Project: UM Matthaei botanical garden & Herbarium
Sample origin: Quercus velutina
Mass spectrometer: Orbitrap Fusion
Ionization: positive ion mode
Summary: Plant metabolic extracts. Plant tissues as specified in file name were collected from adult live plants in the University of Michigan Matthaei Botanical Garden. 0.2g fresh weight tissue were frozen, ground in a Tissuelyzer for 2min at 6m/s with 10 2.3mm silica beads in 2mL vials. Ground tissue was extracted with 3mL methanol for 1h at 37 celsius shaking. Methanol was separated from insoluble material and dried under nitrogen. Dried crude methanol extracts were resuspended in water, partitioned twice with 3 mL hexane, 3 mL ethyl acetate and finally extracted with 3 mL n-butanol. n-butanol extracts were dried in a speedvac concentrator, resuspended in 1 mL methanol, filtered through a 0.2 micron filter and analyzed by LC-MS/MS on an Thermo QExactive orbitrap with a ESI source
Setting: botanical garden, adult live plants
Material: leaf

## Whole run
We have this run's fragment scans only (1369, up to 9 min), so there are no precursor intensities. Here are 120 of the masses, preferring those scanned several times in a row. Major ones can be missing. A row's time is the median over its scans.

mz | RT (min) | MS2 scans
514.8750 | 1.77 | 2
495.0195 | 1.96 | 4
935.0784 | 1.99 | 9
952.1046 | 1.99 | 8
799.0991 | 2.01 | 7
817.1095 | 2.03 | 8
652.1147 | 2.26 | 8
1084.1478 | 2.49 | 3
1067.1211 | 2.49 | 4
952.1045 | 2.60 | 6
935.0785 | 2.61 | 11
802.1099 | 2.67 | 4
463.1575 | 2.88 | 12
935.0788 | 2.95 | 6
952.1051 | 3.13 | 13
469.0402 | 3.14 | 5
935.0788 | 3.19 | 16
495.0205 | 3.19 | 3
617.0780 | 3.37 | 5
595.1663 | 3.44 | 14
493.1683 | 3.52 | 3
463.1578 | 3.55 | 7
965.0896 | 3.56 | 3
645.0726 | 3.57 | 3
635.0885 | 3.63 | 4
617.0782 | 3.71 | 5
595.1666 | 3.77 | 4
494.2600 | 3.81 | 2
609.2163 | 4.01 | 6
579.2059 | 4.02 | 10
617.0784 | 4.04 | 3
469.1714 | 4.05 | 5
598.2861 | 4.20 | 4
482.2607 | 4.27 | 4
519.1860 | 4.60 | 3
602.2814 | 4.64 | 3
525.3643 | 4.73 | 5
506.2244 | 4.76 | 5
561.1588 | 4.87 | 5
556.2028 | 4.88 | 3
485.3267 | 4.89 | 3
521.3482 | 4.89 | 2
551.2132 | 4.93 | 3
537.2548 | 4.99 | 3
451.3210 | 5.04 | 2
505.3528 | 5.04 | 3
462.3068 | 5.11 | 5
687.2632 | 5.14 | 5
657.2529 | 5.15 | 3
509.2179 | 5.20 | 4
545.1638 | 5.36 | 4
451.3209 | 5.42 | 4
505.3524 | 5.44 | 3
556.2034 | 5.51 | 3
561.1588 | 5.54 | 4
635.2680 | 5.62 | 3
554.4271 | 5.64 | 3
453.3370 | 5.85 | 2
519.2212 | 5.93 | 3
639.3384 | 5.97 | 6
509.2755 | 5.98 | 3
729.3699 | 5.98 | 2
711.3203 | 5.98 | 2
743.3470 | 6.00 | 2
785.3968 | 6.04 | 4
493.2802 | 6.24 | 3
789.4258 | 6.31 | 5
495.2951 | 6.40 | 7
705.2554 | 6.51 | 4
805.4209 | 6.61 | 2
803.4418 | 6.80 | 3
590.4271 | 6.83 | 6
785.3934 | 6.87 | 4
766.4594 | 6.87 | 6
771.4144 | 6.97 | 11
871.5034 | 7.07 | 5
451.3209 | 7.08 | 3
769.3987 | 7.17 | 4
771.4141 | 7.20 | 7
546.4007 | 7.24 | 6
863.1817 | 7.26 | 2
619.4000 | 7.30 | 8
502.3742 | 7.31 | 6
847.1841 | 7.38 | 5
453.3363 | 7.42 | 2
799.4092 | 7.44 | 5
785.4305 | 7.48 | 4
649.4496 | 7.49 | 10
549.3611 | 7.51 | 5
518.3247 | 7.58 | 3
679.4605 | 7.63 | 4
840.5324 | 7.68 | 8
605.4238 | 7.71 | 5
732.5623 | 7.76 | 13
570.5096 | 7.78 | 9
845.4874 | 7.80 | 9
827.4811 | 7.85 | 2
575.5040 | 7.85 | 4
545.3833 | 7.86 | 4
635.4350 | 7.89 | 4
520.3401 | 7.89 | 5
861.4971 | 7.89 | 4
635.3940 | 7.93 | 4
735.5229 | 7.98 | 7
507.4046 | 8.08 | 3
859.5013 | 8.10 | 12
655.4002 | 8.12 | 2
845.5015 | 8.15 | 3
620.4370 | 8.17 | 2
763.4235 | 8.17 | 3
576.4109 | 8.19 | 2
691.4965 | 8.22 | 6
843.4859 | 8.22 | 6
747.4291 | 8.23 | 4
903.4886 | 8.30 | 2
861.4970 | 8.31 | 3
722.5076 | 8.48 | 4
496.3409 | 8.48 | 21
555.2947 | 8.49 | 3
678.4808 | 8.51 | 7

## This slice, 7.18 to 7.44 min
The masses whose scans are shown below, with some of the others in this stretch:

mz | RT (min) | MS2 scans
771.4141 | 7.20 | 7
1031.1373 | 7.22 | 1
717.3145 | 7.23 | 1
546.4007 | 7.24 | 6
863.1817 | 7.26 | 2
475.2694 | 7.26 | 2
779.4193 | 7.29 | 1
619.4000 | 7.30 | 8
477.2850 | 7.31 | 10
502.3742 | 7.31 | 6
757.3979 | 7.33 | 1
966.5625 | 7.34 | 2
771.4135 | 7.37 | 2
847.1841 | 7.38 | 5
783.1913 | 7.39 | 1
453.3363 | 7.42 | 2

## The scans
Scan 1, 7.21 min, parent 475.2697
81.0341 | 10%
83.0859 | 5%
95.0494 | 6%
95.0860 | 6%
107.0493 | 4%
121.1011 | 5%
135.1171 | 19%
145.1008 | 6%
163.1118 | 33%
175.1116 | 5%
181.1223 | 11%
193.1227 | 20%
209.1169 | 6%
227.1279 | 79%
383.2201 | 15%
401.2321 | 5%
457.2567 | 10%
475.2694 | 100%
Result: Ion formula probably C27H39O7+. (p = 0.65)

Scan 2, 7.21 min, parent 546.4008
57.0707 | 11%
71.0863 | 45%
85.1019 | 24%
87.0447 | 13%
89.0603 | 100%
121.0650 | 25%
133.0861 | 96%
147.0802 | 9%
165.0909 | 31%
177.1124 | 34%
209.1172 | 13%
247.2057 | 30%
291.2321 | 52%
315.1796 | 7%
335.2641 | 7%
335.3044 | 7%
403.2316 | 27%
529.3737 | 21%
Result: Precursor loses NH3 to 529.3737. [M+NH4]+ of C29H52O8; a weak lead is CCCCCCCCCc1ccc(OCCOCCOCCOCCOCCOCCOCCO)cc1 or something close to it. (p = 0.52).
Structure candidates for C29H52O8 [M+NH4]+, most likely first:
- CCCCCCCCCc1ccc(OCCOCCOCCOCCOCCOCCOCCO)cc1 (0.22)
- CCCCCCC(C)(C)c1ccc(OCCOCCOCCOCCOCCOCCOCCO)cc1 (0.18)
- something else (0.60)

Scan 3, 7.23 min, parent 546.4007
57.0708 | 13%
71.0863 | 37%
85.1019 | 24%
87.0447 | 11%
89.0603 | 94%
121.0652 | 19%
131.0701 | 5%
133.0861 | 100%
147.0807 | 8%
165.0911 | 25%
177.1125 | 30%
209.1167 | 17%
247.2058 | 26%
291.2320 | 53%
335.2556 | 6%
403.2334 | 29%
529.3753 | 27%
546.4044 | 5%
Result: Precursor loses NH3 to 529.3753. [M+NH4]+ of C29H52O8; a weak lead is CCCCCCCCCc1ccc(OCCOCCOCCOCCOCCOCCOCCO)cc1 or something close to it. (p = 0.52).
Structure candidates for C29H52O8 [M+NH4]+, most likely first:
- CCCCCCCCCc1ccc(OCCOCCOCCOCCOCCOCCOCCO)cc1 (0.22)
- CCCCCCC(C)(C)c1ccc(OCCOCCOCCOCCOCCOCCOCCO)cc1 (0.18)
- something else (0.60)

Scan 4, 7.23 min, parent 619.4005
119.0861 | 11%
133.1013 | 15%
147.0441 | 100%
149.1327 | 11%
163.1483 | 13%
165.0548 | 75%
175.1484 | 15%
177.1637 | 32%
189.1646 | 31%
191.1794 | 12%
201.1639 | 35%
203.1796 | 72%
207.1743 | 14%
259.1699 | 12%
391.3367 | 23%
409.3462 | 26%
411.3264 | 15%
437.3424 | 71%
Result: [M+H]+ of C39H54O6; a weak lead is 3-O-cis-Coumaroylmaslinic acid, CC1(C)CCC2(C(=O)O)CCC3(C)C(=CCC4C5(C)CC(O)C(OC(=O)C=Cc6ccc(O)cc6)C(C)(C)C5CCC43C)C2C1 or something close to it. (p = 0.52).
Structure candidates for C39H54O6 [M+H]+, most likely first:
- 3-O-cis-Coumaroylmaslinic acid, CC1(C)CCC2(C(=O)O)CCC3(C)C(=CCC4C5(C)CC(O)C(OC(=O)C=Cc6ccc(O)cc6)C(C)(C)C5CCC43C)C2C1 (0.17)
- CC1CCC2(C(=O)O)CCC3(C)C(=CCC4C5(C)CC(O)C(OC(=O)C=Cc6ccc(O)cc6)C(C)(C)C5CCC43C)C2C1C (0.09)
- something else (0.74)

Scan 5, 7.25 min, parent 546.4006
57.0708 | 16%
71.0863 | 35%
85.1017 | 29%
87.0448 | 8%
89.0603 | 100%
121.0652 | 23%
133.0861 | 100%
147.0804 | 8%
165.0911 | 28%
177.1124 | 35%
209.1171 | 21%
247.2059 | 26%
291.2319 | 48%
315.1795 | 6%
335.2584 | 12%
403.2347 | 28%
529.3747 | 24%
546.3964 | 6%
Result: Precursor loses NH3 to 529.3747. [M+NH4]+ of C29H52O8; a weak lead is CCCCCCCCCc1ccc(OCCOCCOCCOCCOCCOCCOCCO)cc1 or something close to it. (p = 0.52). Class: Benzene and substituted derivatives.
Structure candidates for C29H52O8 [M+NH4]+, most likely first:
- CCCCCCCCCc1ccc(OCCOCCOCCOCCOCCOCCOCCO)cc1 (0.22)
- CCCCCCC(C)(C)c1ccc(OCCOCCOCCOCCOCCOCCOCCO)cc1 (0.18)
- something else (0.60)

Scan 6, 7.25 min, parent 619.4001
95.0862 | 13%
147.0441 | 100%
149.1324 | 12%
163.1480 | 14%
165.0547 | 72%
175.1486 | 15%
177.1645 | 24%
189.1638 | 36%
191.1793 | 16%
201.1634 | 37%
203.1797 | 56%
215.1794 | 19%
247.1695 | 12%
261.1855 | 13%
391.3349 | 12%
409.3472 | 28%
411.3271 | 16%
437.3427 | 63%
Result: [M+H]+ of C39H54O6; a weak lead is 3-O-cis-Coumaroylmaslinic acid, CC1(C)CCC2(C(=O)O)CCC3(C)C(=CCC4C5(C)CC(O)C(OC(=O)C=Cc6ccc(O)cc6)C(C)(C)C5CCC43C)C2C1 or something close to it. (p = 0.52).
Structure candidates for C39H54O6 [M+H]+, most likely first:
- 3-O-cis-Coumaroylmaslinic acid, CC1(C)CCC2(C(=O)O)CCC3(C)C(=CCC4C5(C)CC(O)C(OC(=O)C=Cc6ccc(O)cc6)C(C)(C)C5CCC43C)C2C1 (0.17)
- CC1CCC2(C(=O)O)CCC3(C)C(=CCC4C5(C)CC(O)C(OC(=O)C=Cc6ccc(O)cc6)C(C)(C)C5CCC43C)C2C1C (0.09)
- something else (0.74)

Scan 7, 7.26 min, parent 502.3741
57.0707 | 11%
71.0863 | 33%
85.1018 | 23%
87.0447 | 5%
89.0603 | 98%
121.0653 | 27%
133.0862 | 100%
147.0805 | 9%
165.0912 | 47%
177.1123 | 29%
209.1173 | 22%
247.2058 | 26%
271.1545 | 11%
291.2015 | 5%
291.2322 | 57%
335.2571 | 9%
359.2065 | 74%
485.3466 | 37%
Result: Likely formula C27H48O7 ([M+NH4]+, ion C27H52NO7+). (p = 0.98).
Structure candidates for C27H48O7 [M+NH4]+, most likely first:
- CCCCCCC(C)(C)c1ccc(OCCOCCOCCOCCOCCOCCO)cc1 (0.21)
- CCCCCCCCCc1ccc(OCCOCCOCCOCCOCCOCCO)cc1 (0.14)
- something else (0.65)

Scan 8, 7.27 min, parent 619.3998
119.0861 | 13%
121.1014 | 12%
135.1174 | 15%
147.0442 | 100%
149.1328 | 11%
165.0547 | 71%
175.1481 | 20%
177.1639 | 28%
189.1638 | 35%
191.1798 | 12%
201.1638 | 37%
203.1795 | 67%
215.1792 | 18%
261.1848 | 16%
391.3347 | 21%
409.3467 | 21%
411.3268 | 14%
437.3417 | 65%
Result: [M+H]+ of C39H54O6; a weak lead is 3-O-cis-Coumaroylmaslinic acid, CC1(C)CCC2(C(=O)O)CCC3(C)C(=CCC4C5(C)CC(O)C(OC(=O)C=Cc6ccc(O)cc6)C(C)(C)C5CCC43C)C2C1 or something close to it. (p = 0.52).
Structure candidates for C39H54O6 [M+H]+, most likely first:
- 3-O-cis-Coumaroylmaslinic acid, CC1(C)CCC2(C(=O)O)CCC3(C)C(=CCC4C5(C)CC(O)C(OC(=O)C=Cc6ccc(O)cc6)C(C)(C)C5CCC43C)C2C1 (0.17)
- CC1CCC2(C(=O)O)CCC3(C)C(=CCC4C5(C)CC(O)C(OC(=O)C=Cc6ccc(O)cc6)C(C)(C)C5CCC43C)C2C1C (0.09)
- something else (0.74)

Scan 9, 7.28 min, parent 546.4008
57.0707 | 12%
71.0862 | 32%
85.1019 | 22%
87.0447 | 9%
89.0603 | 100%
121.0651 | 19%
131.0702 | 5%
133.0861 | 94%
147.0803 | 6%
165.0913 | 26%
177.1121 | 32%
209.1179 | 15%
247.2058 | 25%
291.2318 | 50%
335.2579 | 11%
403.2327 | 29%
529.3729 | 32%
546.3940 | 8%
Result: [M+NH4]+ of C29H52O8; a weak lead is CCCCCCCCCc1ccc(OCCOCCOCCOCCOCCOCCOCCO)cc1 or something close to it. (p = 0.52).
Structure candidates for C29H52O8 [M+NH4]+, most likely first:
- CCCCCCCCCc1ccc(OCCOCCOCCOCCOCCOCCOCCO)cc1 (0.22)
- CCCCCCC(C)(C)c1ccc(OCCOCCOCCOCCOCCOCCOCCO)cc1 (0.18)
- something else (0.60)

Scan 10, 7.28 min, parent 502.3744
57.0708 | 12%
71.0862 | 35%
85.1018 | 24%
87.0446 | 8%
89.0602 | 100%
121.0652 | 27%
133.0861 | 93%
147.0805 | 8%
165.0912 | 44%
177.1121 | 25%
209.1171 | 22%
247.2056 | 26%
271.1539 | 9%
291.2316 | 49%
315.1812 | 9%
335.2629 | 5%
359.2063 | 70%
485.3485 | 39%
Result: Precursor loses NH3 to 485.3485. Likely formula C27H48O7 ([M+NH4]+, ion C27H52NO7+). (p = 0.98). Class: Benzene and substituted derivatives.
Structure candidates for C27H48O7 [M+NH4]+, most likely first:
- CCCCCCC(C)(C)c1ccc(OCCOCCOCCOCCOCCOCCO)cc1 (0.21)
- CCCCCCCCCc1ccc(OCCOCCOCCOCCOCCOCCO)cc1 (0.14)
- something else (0.65)

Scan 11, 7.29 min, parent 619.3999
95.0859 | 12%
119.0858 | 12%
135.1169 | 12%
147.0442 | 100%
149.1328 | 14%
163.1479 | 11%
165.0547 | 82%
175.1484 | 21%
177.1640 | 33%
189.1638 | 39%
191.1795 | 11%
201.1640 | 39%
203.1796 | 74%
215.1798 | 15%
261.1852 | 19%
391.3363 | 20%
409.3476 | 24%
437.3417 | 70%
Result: [M+H]+ of C39H54O6; a weak lead is 3-O-cis-Coumaroylmaslinic acid, CC1(C)CCC2(C(=O)O)CCC3(C)C(=CCC4C5(C)CC(O)C(OC(=O)C=Cc6ccc(O)cc6)C(C)(C)C5CCC43C)C2C1 or something close to it. (p = 0.52).
Structure candidates for C39H54O6 [M+H]+, most likely first:
- 3-O-cis-Coumaroylmaslinic acid, CC1(C)CCC2(C(=O)O)CCC3(C)C(=CCC4C5(C)CC(O)C(OC(=O)C=Cc6ccc(O)cc6)C(C)(C)C5CCC43C)C2C1 (0.17)
- CC1CCC2(C(=O)O)CCC3(C)C(=CCC4C5(C)CC(O)C(OC(=O)C=Cc6ccc(O)cc6)C(C)(C)C5CCC43C)C2C1C (0.09)
- something else (0.74)

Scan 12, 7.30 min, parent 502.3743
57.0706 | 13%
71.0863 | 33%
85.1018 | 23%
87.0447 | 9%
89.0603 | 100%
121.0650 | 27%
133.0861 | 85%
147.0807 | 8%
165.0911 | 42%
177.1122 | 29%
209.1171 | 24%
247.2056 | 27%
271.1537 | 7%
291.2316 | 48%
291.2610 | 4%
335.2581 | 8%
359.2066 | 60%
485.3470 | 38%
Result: Precursor loses NH3 to 485.3470. Likely formula C27H48O7 ([M+NH4]+, ion C27H52NO7+). (p = 0.98).
Structure candidates for C27H48O7 [M+NH4]+, most likely first:
- CCCCCCC(C)(C)c1ccc(OCCOCCOCCOCCOCCOCCO)cc1 (0.21)
- CCCCCCCCCc1ccc(OCCOCCOCCOCCOCCOCCO)cc1 (0.14)
- something else (0.65)

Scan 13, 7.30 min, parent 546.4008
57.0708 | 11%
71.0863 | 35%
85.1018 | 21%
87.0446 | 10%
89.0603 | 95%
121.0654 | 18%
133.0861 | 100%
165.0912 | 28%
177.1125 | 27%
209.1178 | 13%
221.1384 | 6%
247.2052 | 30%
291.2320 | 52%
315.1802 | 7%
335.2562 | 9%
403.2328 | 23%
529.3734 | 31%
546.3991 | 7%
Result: Precursor loses NH3 to 529.3734. [M+NH4]+ of C29H52O8; a weak lead is CCCCCCCCCc1ccc(OCCOCCOCCOCCOCCOCCOCCO)cc1 or something close to it. (p = 0.52). Class: Benzene and substituted derivatives.
Structure candidates for C29H52O8 [M+NH4]+, most likely first:
- CCCCCCCCCc1ccc(OCCOCCOCCOCCOCCOCCOCCO)cc1 (0.22)
- CCCCCCC(C)(C)c1ccc(OCCOCCOCCOCCOCCOCCOCCO)cc1 (0.18)
- something else (0.60)

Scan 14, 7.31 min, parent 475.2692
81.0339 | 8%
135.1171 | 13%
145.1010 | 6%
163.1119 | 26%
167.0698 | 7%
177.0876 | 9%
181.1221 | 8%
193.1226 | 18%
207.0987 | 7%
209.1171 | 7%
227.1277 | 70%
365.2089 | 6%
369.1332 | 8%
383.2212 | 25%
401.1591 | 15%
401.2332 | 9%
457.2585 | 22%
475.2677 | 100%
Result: Precursor loses H2O to 457.2585. Ion formula probably C27H39O7+. (p = 0.65)

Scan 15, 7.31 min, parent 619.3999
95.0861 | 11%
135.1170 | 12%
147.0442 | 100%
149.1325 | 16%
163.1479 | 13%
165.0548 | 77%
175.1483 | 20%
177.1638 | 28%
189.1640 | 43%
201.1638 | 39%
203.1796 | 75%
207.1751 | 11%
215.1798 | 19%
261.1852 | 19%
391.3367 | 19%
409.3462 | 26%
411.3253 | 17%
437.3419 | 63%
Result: [M+H]+ of C39H54O6; a weak lead is 3-O-cis-Coumaroylmaslinic acid, CC1(C)CCC2(C(=O)O)CCC3(C)C(=CCC4C5(C)CC(O)C(OC(=O)C=Cc6ccc(O)cc6)C(C)(C)C5CCC43C)C2C1 or something close to it. (p = 0.52).
Structure candidates for C39H54O6 [M+H]+, most likely first:
- 3-O-cis-Coumaroylmaslinic acid, CC1(C)CCC2(C(=O)O)CCC3(C)C(=CCC4C5(C)CC(O)C(OC(=O)C=Cc6ccc(O)cc6)C(C)(C)C5CCC43C)C2C1 (0.17)
- CC1CCC2(C(=O)O)CCC3(C)C(=CCC4C5(C)CC(O)C(OC(=O)C=Cc6ccc(O)cc6)C(C)(C)C5CCC43C)C2C1C (0.09)
- something else (0.74)

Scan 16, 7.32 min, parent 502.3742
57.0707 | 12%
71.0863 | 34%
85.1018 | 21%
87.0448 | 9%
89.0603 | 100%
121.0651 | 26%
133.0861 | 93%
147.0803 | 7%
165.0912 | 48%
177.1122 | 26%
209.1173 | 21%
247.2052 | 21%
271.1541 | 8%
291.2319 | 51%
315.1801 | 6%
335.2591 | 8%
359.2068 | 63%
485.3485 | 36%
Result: Precursor loses NH3 to 485.3485. Likely formula C27H48O7 ([M+NH4]+, ion C27H52NO7+). (p = 0.98).
Structure candidates for C27H48O7 [M+NH4]+, most likely first:
- CCCCCCC(C)(C)c1ccc(OCCOCCOCCOCCOCCOCCO)cc1 (0.21)
- CCCCCCCCCc1ccc(OCCOCCOCCOCCOCCOCCO)cc1 (0.14)
- something else (0.65)

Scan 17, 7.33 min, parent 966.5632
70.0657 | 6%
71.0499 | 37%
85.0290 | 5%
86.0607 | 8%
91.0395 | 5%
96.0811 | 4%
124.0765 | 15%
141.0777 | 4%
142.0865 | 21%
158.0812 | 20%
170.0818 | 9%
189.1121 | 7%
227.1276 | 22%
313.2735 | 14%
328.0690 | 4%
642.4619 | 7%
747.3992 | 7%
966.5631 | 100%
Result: Precursor loses C12H20O10 to 642.4619. Ion formula probably C47H84NO19+. (p = 0.60)

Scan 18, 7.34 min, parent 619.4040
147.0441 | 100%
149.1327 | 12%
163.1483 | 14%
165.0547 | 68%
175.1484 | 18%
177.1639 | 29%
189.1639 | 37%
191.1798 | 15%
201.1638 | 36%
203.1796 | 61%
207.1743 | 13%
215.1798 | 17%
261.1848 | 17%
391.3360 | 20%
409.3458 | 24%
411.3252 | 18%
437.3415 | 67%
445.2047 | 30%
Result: By mass alone: 163.1483 C12H19+, 149.1327 C11H17+. Candidate ion formulas, none certain: C36H59O6S+ 0.25.

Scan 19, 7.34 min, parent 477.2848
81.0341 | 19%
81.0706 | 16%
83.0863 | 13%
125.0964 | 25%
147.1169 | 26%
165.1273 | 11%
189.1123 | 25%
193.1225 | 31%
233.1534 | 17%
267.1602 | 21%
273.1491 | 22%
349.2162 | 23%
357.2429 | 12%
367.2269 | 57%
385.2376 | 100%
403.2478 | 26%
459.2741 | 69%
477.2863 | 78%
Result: Composition C27H41O7+; not identified further. (p = 0.99)

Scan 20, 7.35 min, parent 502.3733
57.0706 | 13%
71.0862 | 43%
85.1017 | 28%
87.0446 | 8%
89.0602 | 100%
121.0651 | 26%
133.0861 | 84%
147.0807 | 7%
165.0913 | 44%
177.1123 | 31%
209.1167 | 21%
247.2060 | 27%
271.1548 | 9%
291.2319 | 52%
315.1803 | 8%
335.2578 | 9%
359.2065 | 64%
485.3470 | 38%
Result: Precursor loses NH3 to 485.3470. Likely formula C27H48O7 ([M+NH4]+, ion C27H52NO7+). (p = 0.98).
Structure candidates for C27H48O7 [M+NH4]+, most likely first:
- CCCCCCC(C)(C)c1ccc(OCCOCCOCCOCCOCCOCCO)cc1 (0.21)
- CCCCCCCCCc1ccc(OCCOCCOCCOCCOCCOCCO)cc1 (0.14)
- something else (0.65)

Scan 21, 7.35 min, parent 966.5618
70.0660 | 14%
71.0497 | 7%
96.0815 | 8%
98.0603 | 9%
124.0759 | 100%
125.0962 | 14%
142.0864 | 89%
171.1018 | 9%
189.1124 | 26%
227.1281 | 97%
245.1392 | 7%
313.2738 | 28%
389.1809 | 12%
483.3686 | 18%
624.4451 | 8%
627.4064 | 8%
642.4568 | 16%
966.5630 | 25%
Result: Precursor loses C12H20O10 to 642.4568. By mass alone: 124.0759 C7H10NO+, 98.0603 C5H8NO+, 96.0815 C6H10N+, 71.0497 C4H7O+, 70.0660 C4H8N+.

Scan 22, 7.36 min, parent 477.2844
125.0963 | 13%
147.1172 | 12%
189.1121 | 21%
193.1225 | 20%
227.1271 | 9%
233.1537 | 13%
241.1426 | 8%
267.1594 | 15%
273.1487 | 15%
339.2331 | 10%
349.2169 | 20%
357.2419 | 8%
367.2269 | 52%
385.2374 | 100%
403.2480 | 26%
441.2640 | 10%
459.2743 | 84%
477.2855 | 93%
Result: Composition C27H41O7+; not identified further. (p = 0.99)

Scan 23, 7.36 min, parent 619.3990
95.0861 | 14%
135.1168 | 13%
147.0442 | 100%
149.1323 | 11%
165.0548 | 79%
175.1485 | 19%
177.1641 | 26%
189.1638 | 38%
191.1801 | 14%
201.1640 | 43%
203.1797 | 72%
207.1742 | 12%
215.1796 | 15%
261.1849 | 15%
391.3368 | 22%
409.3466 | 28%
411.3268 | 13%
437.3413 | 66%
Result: [M+H]+ of C39H54O6; a weak lead is 3-O-cis-Coumaroylmaslinic acid, CC1(C)CCC2(C(=O)O)CCC3(C)C(=CCC4C5(C)CC(O)C(OC(=O)C=Cc6ccc(O)cc6)C(C)(C)C5CCC43C)C2C1 or something close to it. (p = 0.52).
Structure candidates for C39H54O6 [M+H]+, most likely first:
- 3-O-cis-Coumaroylmaslinic acid, CC1(C)CCC2(C(=O)O)CCC3(C)C(=CCC4C5(C)CC(O)C(OC(=O)C=Cc6ccc(O)cc6)C(C)(C)C5CCC43C)C2C1 (0.17)
- CC1CCC2(C(=O)O)CCC3(C)C(=CCC4C5(C)CC(O)C(OC(=O)C=Cc6ccc(O)cc6)C(C)(C)C5CCC43C)C2C1C (0.09)
- something else (0.74)

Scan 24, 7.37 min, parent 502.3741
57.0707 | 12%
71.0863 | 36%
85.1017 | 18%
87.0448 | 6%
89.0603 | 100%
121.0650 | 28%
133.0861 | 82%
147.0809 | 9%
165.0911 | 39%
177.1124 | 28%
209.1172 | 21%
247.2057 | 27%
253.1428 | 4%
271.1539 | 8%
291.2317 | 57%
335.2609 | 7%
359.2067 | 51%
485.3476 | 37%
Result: Precursor loses NH3 to 485.3476. Likely formula C27H48O7 ([M+NH4]+, ion C27H52NO7+). (p = 0.98).
Structure candidates for C27H48O7 [M+NH4]+, most likely first:
- CCCCCCC(C)(C)c1ccc(OCCOCCOCCOCCOCCOCCO)cc1 (0.21)
- CCCCCCCCCc1ccc(OCCOCCOCCOCCOCCOCCO)cc1 (0.14)
- something else (0.65)

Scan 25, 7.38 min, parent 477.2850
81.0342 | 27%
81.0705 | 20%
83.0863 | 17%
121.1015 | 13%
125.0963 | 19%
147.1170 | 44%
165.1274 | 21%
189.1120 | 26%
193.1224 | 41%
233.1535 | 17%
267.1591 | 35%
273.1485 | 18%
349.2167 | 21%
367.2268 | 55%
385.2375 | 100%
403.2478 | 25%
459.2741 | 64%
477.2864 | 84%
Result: Composition C27H41O7+; not identified further. (p = 0.99)

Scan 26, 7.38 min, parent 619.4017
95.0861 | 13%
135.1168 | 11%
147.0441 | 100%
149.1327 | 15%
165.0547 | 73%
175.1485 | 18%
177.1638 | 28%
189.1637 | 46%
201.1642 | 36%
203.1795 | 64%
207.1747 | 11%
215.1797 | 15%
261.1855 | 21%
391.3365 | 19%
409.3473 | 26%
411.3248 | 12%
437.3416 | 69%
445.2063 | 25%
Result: [M+H]+ of C39H54O6; a weak lead is 3-O-cis-Coumaroylmaslinic acid, CC1(C)CCC2(C(=O)O)CCC3(C)C(=CCC4C5(C)CC(O)C(OC(=O)C=Cc6ccc(O)cc6)C(C)(C)C5CCC43C)C2C1 or something close to it. (p = 0.52).
Structure candidates for C39H54O6 [M+H]+, most likely first:
- 3-O-cis-Coumaroylmaslinic acid, CC1(C)CCC2(C(=O)O)CCC3(C)C(=CCC4C5(C)CC(O)C(OC(=O)C=Cc6ccc(O)cc6)C(C)(C)C5CCC43C)C2C1 (0.17)
- CC1CCC2(C(=O)O)CCC3(C)C(=CCC4C5(C)CC(O)C(OC(=O)C=Cc6ccc(O)cc6)C(C)(C)C5CCC43C)C2C1C (0.09)
- something else (0.74)

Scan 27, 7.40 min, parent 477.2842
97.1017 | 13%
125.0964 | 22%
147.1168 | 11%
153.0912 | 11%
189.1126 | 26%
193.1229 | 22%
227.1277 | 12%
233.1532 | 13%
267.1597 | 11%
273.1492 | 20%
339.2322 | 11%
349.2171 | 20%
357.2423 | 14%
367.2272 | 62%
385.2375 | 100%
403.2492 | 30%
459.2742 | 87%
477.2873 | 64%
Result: Composition C27H41O7+; not identified further. (p = 0.99)

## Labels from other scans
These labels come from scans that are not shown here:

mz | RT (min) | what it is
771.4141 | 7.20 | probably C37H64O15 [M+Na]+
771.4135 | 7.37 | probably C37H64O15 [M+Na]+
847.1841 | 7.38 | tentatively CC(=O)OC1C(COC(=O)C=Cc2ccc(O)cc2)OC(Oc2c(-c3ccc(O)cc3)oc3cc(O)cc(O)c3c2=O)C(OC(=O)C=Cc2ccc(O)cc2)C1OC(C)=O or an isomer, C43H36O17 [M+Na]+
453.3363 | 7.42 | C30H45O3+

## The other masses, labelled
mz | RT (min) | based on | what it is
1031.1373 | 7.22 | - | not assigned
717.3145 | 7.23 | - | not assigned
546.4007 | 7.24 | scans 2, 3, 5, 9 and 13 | tentatively CCCCCCCCCc1ccc(OCCOCCOCCOCCOCCOCCOCCO)cc1 or an isomer, C29H52O8 [M+NH4]+, usually a lab contaminant
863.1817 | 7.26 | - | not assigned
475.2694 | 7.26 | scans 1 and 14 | tentatively C27H39O7+
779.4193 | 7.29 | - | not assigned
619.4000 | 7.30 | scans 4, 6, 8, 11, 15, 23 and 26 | tentatively 3-O-cis-Coumaroylmaslinic acid or an isomer, C39H54O6 [M+H]+
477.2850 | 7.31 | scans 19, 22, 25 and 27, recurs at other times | C27H41O7+ (perhaps background, or a peak's tail)
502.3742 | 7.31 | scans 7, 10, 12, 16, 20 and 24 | probably C27H48O7 [M+NH4]+
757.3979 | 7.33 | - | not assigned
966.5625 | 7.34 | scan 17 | tentatively C47H84NO19+
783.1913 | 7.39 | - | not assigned